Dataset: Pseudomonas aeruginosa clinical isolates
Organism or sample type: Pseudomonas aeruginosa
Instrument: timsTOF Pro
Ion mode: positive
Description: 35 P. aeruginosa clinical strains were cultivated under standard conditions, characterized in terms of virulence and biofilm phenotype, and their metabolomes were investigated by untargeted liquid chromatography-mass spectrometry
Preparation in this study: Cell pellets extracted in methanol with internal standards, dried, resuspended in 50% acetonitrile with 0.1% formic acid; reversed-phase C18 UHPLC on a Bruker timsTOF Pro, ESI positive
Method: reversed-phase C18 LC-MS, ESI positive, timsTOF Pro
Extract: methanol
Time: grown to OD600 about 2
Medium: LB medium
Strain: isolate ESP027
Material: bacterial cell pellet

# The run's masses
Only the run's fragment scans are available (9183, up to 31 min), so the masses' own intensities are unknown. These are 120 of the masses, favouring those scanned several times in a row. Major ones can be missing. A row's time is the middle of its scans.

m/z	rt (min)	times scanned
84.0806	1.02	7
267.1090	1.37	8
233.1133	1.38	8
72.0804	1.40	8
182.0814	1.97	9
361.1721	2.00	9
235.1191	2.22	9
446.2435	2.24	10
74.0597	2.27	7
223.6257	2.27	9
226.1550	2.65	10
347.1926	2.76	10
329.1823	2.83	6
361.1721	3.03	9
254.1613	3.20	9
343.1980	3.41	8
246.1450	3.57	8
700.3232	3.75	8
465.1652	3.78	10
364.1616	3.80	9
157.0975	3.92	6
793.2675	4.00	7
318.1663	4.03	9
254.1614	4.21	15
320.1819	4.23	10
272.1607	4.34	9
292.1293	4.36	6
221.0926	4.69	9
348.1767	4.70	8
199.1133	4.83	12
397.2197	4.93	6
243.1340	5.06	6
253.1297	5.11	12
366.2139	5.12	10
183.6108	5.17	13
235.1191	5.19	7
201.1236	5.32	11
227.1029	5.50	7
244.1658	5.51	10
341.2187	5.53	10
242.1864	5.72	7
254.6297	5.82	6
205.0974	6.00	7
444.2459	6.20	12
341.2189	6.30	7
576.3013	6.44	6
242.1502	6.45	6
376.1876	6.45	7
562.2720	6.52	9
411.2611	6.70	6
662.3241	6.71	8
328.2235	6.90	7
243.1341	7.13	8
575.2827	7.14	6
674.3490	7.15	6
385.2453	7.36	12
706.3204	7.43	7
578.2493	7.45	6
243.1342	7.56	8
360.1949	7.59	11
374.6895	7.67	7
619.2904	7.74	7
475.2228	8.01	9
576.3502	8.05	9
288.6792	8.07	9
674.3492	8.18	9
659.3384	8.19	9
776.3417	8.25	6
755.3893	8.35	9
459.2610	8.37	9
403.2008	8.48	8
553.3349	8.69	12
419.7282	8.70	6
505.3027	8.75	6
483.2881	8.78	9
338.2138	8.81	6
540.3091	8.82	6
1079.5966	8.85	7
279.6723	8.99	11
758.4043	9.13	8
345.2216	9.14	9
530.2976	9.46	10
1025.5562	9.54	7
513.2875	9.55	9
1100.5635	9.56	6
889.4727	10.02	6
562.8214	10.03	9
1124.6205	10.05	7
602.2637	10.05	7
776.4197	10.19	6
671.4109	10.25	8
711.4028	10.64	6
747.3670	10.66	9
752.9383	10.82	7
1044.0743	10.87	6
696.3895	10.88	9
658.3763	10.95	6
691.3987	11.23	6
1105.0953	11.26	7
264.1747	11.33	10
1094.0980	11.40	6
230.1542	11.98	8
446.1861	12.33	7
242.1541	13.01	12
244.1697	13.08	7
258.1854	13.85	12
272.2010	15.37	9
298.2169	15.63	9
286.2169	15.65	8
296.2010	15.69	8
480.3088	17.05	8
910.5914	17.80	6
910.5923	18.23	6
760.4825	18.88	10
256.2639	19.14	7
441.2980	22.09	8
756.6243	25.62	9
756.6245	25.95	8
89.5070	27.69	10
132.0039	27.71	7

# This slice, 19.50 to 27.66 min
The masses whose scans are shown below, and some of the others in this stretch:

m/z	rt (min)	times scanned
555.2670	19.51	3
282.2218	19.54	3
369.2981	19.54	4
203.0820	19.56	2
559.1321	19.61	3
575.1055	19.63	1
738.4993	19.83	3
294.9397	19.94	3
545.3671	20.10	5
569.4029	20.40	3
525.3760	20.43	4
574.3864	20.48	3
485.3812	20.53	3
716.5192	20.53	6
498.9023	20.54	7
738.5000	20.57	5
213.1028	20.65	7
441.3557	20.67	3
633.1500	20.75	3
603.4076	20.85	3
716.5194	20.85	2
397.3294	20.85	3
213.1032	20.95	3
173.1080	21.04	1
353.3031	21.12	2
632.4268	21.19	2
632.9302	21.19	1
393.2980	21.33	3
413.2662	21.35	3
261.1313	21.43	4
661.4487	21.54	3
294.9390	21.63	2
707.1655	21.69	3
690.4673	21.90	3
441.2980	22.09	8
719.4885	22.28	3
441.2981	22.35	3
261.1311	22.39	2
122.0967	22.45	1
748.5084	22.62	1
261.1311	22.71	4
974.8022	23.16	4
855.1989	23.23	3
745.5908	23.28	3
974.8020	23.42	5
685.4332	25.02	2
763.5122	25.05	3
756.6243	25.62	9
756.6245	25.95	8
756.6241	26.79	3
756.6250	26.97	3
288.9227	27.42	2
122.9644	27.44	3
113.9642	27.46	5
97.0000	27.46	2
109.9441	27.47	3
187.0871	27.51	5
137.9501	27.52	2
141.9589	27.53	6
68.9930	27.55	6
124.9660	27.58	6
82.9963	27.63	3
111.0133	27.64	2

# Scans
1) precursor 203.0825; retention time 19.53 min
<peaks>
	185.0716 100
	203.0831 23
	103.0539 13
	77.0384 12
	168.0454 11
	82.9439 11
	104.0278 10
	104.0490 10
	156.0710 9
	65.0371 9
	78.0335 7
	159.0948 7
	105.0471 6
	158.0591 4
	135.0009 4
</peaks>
[M+H]+ of C11H10N2O2; best candidate, uncertain: Vasicinone, O=c1c2ccccc2nc2n1CCC2O. A better scan would help confirm this. Confidence 0.67.
Ranked candidates for C11H10N2O2 [M+H]+:
- Vasicinone, O=c1c2ccccc2nc2n1CCC2O (0.67)
- not listed (0.33)
Assigned peaks:
- 77.0384: C6H5+
- 78.0335: C5H4N+
- 103.0539: C8H7+
- 104.0490: C7H6N+ (loss of C4H5NO2)
- 168.0454: C11H6NO+ (loss of H2O + NH3)
- 185.0716: C11H9N2O+ (loss of H2O)
- 203.0831: C11H11N2O2+ precursor

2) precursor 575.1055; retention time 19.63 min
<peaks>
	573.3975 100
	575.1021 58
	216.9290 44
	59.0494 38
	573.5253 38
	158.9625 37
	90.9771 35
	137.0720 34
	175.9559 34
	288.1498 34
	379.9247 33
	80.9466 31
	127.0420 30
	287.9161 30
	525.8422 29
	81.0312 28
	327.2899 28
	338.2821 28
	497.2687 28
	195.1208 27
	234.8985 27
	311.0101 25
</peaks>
By mass alone: 59.0494 C3H7O+.

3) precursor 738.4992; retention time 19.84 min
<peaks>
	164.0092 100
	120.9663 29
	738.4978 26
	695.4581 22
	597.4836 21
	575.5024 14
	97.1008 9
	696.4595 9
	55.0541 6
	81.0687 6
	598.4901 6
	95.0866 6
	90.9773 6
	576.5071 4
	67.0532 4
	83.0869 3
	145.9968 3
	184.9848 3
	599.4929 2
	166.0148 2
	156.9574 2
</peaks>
By mass alone: 97.1008 C7H13+, 55.0541 C4H7+.

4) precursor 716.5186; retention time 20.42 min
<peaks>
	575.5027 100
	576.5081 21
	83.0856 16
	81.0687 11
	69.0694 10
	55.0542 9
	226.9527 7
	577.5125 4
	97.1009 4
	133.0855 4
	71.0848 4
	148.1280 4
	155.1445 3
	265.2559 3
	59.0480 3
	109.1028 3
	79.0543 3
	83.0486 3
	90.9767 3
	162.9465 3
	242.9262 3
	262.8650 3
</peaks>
By mass alone: 83.0856 C6H11+, 69.0694 C5H9+, 55.0542 C4H7+.

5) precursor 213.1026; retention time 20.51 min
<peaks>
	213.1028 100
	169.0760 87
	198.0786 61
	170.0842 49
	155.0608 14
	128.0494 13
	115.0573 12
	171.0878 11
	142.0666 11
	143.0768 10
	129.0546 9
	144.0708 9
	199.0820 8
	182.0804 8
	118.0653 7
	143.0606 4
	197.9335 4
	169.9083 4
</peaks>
Formula C13H12N2O, ion [M+H]+. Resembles Harmine (COc1ccc2c(c1)[nH]c1c(C)nccc12) but not peak for peak; possibly an isomer. Compound class: Harmala alkaloids.
Assigned peaks:
- 118.0653: C8H8N+ (loss of C5H5NO)
- 128.0494: C9H6N+ (loss of C4H7NO)
- 155.0608: C10H7N2+ (loss of C3H6O)
- 169.0760: C11H9N2+ (loss of C2H4O)
- 170.0842: C11H10N2+•
- 198.0786: C12H10N2O+•
- 213.1028: C13H13N2O+ precursor

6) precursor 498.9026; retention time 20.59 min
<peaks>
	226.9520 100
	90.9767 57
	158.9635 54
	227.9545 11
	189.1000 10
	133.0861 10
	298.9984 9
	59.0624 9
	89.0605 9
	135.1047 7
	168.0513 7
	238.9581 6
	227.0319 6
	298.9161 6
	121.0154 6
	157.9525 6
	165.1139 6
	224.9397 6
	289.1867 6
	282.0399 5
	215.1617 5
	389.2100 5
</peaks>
Likely salt cluster ion. Confidence 0.96.

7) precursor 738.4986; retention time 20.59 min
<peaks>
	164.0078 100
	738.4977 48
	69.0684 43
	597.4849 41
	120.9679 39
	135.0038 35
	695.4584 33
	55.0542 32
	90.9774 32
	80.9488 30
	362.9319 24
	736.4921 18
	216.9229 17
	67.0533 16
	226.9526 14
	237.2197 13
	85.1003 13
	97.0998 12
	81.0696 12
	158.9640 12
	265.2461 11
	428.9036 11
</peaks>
By mass alone: 81.0696 C6H9+, 55.0542 C4H7+.

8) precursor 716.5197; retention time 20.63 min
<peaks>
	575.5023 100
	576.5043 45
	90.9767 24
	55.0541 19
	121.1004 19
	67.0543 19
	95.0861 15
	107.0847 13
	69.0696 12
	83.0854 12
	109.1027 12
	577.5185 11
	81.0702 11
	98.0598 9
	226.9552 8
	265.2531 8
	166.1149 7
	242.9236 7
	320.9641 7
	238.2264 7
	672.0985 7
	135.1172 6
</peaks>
PE 34:2, C39H74NO8P, [M+H]+; phosphatidylethanolamine by its class-specific fragments.
Assigned peaks:
- 55.0541: C4H7+
- 67.0543: C5H7+
- 69.0696: C5H9+
- 81.0702: C6H9+
- 83.0854: C6H11+
- 95.0861: C7H11+
- 98.0598: C5H8NO+
- 121.1004: C9H13+
- 135.1172: C10H15+
- 265.2531: C18H33O+
- 575.5023: C37H67O4+
- 577.5185: C37H69O4+

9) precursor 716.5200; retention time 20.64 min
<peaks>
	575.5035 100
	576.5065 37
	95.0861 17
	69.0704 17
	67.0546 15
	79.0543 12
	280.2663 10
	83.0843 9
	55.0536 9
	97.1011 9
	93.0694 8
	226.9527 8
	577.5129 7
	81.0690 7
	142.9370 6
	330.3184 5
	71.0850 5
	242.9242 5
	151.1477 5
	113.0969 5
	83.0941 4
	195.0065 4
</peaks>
[M+H]+ of PE 34:2, C39H74NO8P (rule-based lipid annotation).
Assigned peaks:
- 55.0536: C4H7+
- 67.0546: C5H7+
- 69.0704: C5H9+
- 71.0850: C5H11+
- 79.0543: C6H7+
- 93.0694: C7H9+
- 95.0861: C7H11+
- 97.1011: C7H13+
- 113.0969: C7H13O+
- 151.1477: C11H19+
- 195.0065: C5H8O6P+
- 575.5035: C37H67O4+

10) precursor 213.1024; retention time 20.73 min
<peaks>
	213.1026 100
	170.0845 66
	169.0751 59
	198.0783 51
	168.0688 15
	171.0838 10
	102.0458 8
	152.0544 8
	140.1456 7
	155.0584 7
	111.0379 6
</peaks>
Harmine, C13H12N2O, [M+H]+, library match (level 2). SMILES COc1ccc2c(c1)[nH]c1c(C)nccc12 Stereochemistry is not determined. Belongs to Alkaloids and derivatives > Harmala alkaloids.
Assigned peaks:
- 168.0688: C11H8N2+•
- 170.0845: C11H10N2+•
- 198.0783: C12H10N2O+•
- 213.1026: C13H13N2O+ precursor

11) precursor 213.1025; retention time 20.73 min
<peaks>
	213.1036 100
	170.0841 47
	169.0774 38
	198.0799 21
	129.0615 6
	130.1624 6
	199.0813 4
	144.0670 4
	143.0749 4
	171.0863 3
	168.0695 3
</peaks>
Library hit: Harmine; C13H12N2O; [M+H]+; c1cc2c([nH]c3cc(OC)ccc32)c(C)n1. No standard was run, so an isomer is possible. Compound class: Alkaloids and derivatives > Harmala alkaloids.
Assigned peaks:
- 170.0841: C11H10N2+•
- 198.0799: C12H10N2O+•
- 213.1036: C13H13N2O+ precursor

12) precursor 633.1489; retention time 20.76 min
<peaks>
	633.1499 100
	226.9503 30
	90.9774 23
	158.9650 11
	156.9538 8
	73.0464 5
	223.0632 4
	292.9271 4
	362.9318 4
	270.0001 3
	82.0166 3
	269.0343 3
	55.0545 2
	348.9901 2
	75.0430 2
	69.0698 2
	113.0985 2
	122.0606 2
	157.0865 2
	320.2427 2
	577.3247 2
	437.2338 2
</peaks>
By mass alone: 157.0865 C8H13O3+, 122.0606 C7H8NO+, 69.0698 C5H9+, 55.0545 C4H7+.

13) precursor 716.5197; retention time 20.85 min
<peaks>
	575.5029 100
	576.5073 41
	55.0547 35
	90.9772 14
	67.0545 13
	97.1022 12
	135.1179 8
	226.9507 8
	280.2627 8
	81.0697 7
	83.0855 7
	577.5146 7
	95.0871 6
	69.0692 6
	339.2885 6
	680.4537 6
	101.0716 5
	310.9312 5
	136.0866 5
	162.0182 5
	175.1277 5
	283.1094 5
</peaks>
Lipid: PE 34:2 (C39H74NO8P, [M+H]+).
Assigned peaks:
- 55.0547: C4H7+
- 67.0545: C5H7+
- 69.0692: C5H9+
- 81.0697: C6H9+
- 83.0855: C6H11+
- 97.1022: C7H13+
- 135.1179: C10H15+
- 283.1094: C14H20O4P+
- 575.5029: C37H67O4+

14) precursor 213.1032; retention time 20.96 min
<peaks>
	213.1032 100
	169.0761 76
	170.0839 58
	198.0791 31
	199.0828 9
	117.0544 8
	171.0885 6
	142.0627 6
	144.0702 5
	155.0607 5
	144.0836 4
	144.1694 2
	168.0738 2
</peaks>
Neutral formula C13H12N2O ([M+H]+); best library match Harmine, SMILES c12ccc(OC)cc1[nH]c1c(C)nccc12. Belongs to Alkaloids and derivatives > Harmala alkaloids.
Assigned peaks:
- 155.0607: C10H7N2+ (loss of C3H6O)
- 169.0761: C11H9N2+ (loss of C2H4O)
- 170.0839: C11H10N2+•
- 198.0791: C12H10N2O+•
- 213.1032: C13H13N2O+ precursor

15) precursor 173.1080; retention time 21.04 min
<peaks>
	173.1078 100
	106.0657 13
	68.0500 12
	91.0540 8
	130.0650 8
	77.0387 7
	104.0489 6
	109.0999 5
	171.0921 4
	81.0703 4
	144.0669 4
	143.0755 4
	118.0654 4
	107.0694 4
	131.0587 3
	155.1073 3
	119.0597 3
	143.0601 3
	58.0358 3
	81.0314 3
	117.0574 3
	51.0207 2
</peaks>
Composition C11H13N2+; not identified further. Confidence 0.97.
Assigned peaks:
- 68.0500: C4H6N+
- 77.0387: C6H5+ (loss of C5H8N2)
- 81.0703: C6H9+ (loss of C5H4N2)
- 91.0540: C7H7+ (loss of C4H6N2)
- 104.0489: C7H6N+ (loss of C4H7N)
- 106.0657: C7H8N+ (loss of C4H5N)
- 117.0574: C8H7N+•
- 118.0654: C8H8N+ (loss of C3H5N)
- 119.0597: C7H7N2+ (loss of C4H6)
- 130.0650: C9H8N+ (loss of C2H5N)
- 143.0601: C9H7N2+ (loss of C2H6)
- 173.1078: C11H13N2+ precursor

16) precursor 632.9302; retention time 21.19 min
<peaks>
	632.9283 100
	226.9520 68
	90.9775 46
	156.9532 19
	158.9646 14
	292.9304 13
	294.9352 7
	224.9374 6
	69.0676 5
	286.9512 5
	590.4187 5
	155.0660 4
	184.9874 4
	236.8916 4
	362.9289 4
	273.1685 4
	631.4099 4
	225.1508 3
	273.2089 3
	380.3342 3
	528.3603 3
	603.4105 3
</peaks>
Likely inorganic or metal-containing ion. Confidence 0.65.

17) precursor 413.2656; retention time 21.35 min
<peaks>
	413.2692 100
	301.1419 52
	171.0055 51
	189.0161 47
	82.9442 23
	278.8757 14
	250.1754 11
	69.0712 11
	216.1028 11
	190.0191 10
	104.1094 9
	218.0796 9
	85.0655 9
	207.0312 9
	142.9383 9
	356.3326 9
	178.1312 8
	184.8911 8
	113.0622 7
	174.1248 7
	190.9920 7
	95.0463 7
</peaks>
[M+Na]+ of C24H38O4; a weak lead is Diisooctyl phthalate, CC(C)CCCCCOC(=O)c1ccccc1C(=O)OCCCCCC(C)C or something close to it.

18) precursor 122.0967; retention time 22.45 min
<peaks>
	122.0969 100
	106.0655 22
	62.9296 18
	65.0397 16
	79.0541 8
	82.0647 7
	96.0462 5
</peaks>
Ion C8H12N+, likely [M+H]+ of C8H11N; structure open.

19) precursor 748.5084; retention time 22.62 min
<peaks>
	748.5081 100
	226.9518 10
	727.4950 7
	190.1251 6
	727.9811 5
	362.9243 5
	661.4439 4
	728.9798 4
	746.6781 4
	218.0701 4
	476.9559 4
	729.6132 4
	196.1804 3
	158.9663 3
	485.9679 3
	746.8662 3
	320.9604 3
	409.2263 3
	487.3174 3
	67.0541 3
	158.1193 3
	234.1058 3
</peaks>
By mass alone: 67.0541 C5H7+.

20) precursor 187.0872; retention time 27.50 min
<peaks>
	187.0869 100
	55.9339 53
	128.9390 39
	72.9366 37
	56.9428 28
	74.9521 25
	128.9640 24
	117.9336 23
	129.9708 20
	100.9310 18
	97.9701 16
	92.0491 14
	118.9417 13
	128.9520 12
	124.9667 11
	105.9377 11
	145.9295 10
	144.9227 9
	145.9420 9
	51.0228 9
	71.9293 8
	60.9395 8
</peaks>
By mass alone: 92.0491 C6H6N+, 51.0228 C4H3+.

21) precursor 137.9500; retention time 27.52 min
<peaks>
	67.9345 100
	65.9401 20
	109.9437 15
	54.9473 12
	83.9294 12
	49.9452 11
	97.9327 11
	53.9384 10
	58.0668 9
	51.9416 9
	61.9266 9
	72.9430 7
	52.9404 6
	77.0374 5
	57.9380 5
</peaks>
Likely inorganic or metal-containing ion. Confidence 0.80.

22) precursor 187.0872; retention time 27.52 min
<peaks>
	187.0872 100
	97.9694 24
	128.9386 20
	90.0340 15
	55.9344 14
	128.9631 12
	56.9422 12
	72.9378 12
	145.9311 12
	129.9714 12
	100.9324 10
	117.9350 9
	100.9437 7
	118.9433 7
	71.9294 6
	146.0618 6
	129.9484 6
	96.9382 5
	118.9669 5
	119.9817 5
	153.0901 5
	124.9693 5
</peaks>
By mass alone: 90.0340 C6H4N+.

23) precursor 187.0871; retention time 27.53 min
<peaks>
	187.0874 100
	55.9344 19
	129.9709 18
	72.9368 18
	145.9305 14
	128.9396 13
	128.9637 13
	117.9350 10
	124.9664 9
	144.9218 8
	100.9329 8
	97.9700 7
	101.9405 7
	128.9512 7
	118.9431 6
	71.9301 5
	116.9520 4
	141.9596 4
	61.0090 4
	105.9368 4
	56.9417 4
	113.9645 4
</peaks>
Unassigned.

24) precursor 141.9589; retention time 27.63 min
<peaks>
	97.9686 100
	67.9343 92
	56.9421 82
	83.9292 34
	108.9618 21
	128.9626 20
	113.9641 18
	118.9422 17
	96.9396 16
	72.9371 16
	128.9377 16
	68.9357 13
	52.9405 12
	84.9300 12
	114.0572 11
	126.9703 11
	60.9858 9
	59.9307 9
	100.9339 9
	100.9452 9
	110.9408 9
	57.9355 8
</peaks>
Likely inorganic or metal-containing ion. Confidence 0.80.

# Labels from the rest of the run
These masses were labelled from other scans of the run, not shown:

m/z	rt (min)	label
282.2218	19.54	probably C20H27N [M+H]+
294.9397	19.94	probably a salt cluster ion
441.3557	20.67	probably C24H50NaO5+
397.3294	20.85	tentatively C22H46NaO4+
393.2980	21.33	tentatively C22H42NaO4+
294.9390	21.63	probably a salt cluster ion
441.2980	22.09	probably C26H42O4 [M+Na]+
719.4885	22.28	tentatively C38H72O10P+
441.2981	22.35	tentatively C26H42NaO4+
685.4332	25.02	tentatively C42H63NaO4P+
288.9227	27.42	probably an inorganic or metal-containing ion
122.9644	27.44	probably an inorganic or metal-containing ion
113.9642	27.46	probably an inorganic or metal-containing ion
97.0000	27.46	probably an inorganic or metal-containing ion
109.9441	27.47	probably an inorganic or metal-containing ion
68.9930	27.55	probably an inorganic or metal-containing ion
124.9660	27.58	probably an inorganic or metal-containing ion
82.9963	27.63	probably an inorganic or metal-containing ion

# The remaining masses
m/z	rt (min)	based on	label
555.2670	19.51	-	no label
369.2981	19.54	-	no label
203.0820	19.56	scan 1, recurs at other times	tentatively Vasicinone, C11H10N2O2 [M+H]+ (perhaps background, or a peak's tail)
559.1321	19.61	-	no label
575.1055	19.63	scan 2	no label
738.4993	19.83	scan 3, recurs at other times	no label (perhaps background, or a peak's tail)
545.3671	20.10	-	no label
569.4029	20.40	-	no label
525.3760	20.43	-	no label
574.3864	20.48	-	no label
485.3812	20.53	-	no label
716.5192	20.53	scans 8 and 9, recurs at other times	PE 34:2, C39H74NO8P [M+H]+ (perhaps background, or a peak's tail)
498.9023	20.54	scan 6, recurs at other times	probably a salt cluster ion (perhaps background, or a peak's tail)
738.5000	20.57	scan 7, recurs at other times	no label (perhaps background, or a peak's tail)
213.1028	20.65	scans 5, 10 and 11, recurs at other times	putatively Harmine, C13H12N2O [M+H]+ (perhaps background, or a peak's tail)
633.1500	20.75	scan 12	no label
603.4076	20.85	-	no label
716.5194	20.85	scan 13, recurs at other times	PE 34:2, C39H74NO8P [M+H]+ (perhaps background, or a peak's tail)
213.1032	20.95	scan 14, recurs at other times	putatively Harmine, C13H12N2O [M+H]+ (perhaps background, or a peak's tail)
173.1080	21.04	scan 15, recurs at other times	C11H13N2+ (perhaps background, or a peak's tail)
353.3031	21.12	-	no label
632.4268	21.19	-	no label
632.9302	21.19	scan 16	probably an inorganic or metal-containing ion
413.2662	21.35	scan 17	tentatively Diisooctyl phthalate or an isomer, C24H38O4 [M+Na]+, usually a lab contaminant
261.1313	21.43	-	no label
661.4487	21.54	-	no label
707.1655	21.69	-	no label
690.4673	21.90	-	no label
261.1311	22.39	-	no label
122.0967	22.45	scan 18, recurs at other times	probably C8H11N [M+H]+ (perhaps background, or a peak's tail)
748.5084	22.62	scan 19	no label
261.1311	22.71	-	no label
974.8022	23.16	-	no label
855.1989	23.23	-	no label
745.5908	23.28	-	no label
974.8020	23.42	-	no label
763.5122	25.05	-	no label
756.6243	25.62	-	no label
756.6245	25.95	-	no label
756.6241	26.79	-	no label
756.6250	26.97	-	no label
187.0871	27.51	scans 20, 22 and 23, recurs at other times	no label (perhaps background, or a peak's tail)
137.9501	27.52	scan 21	probably an inorganic or metal-containing ion
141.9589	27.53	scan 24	probably an inorganic or metal-containing ion
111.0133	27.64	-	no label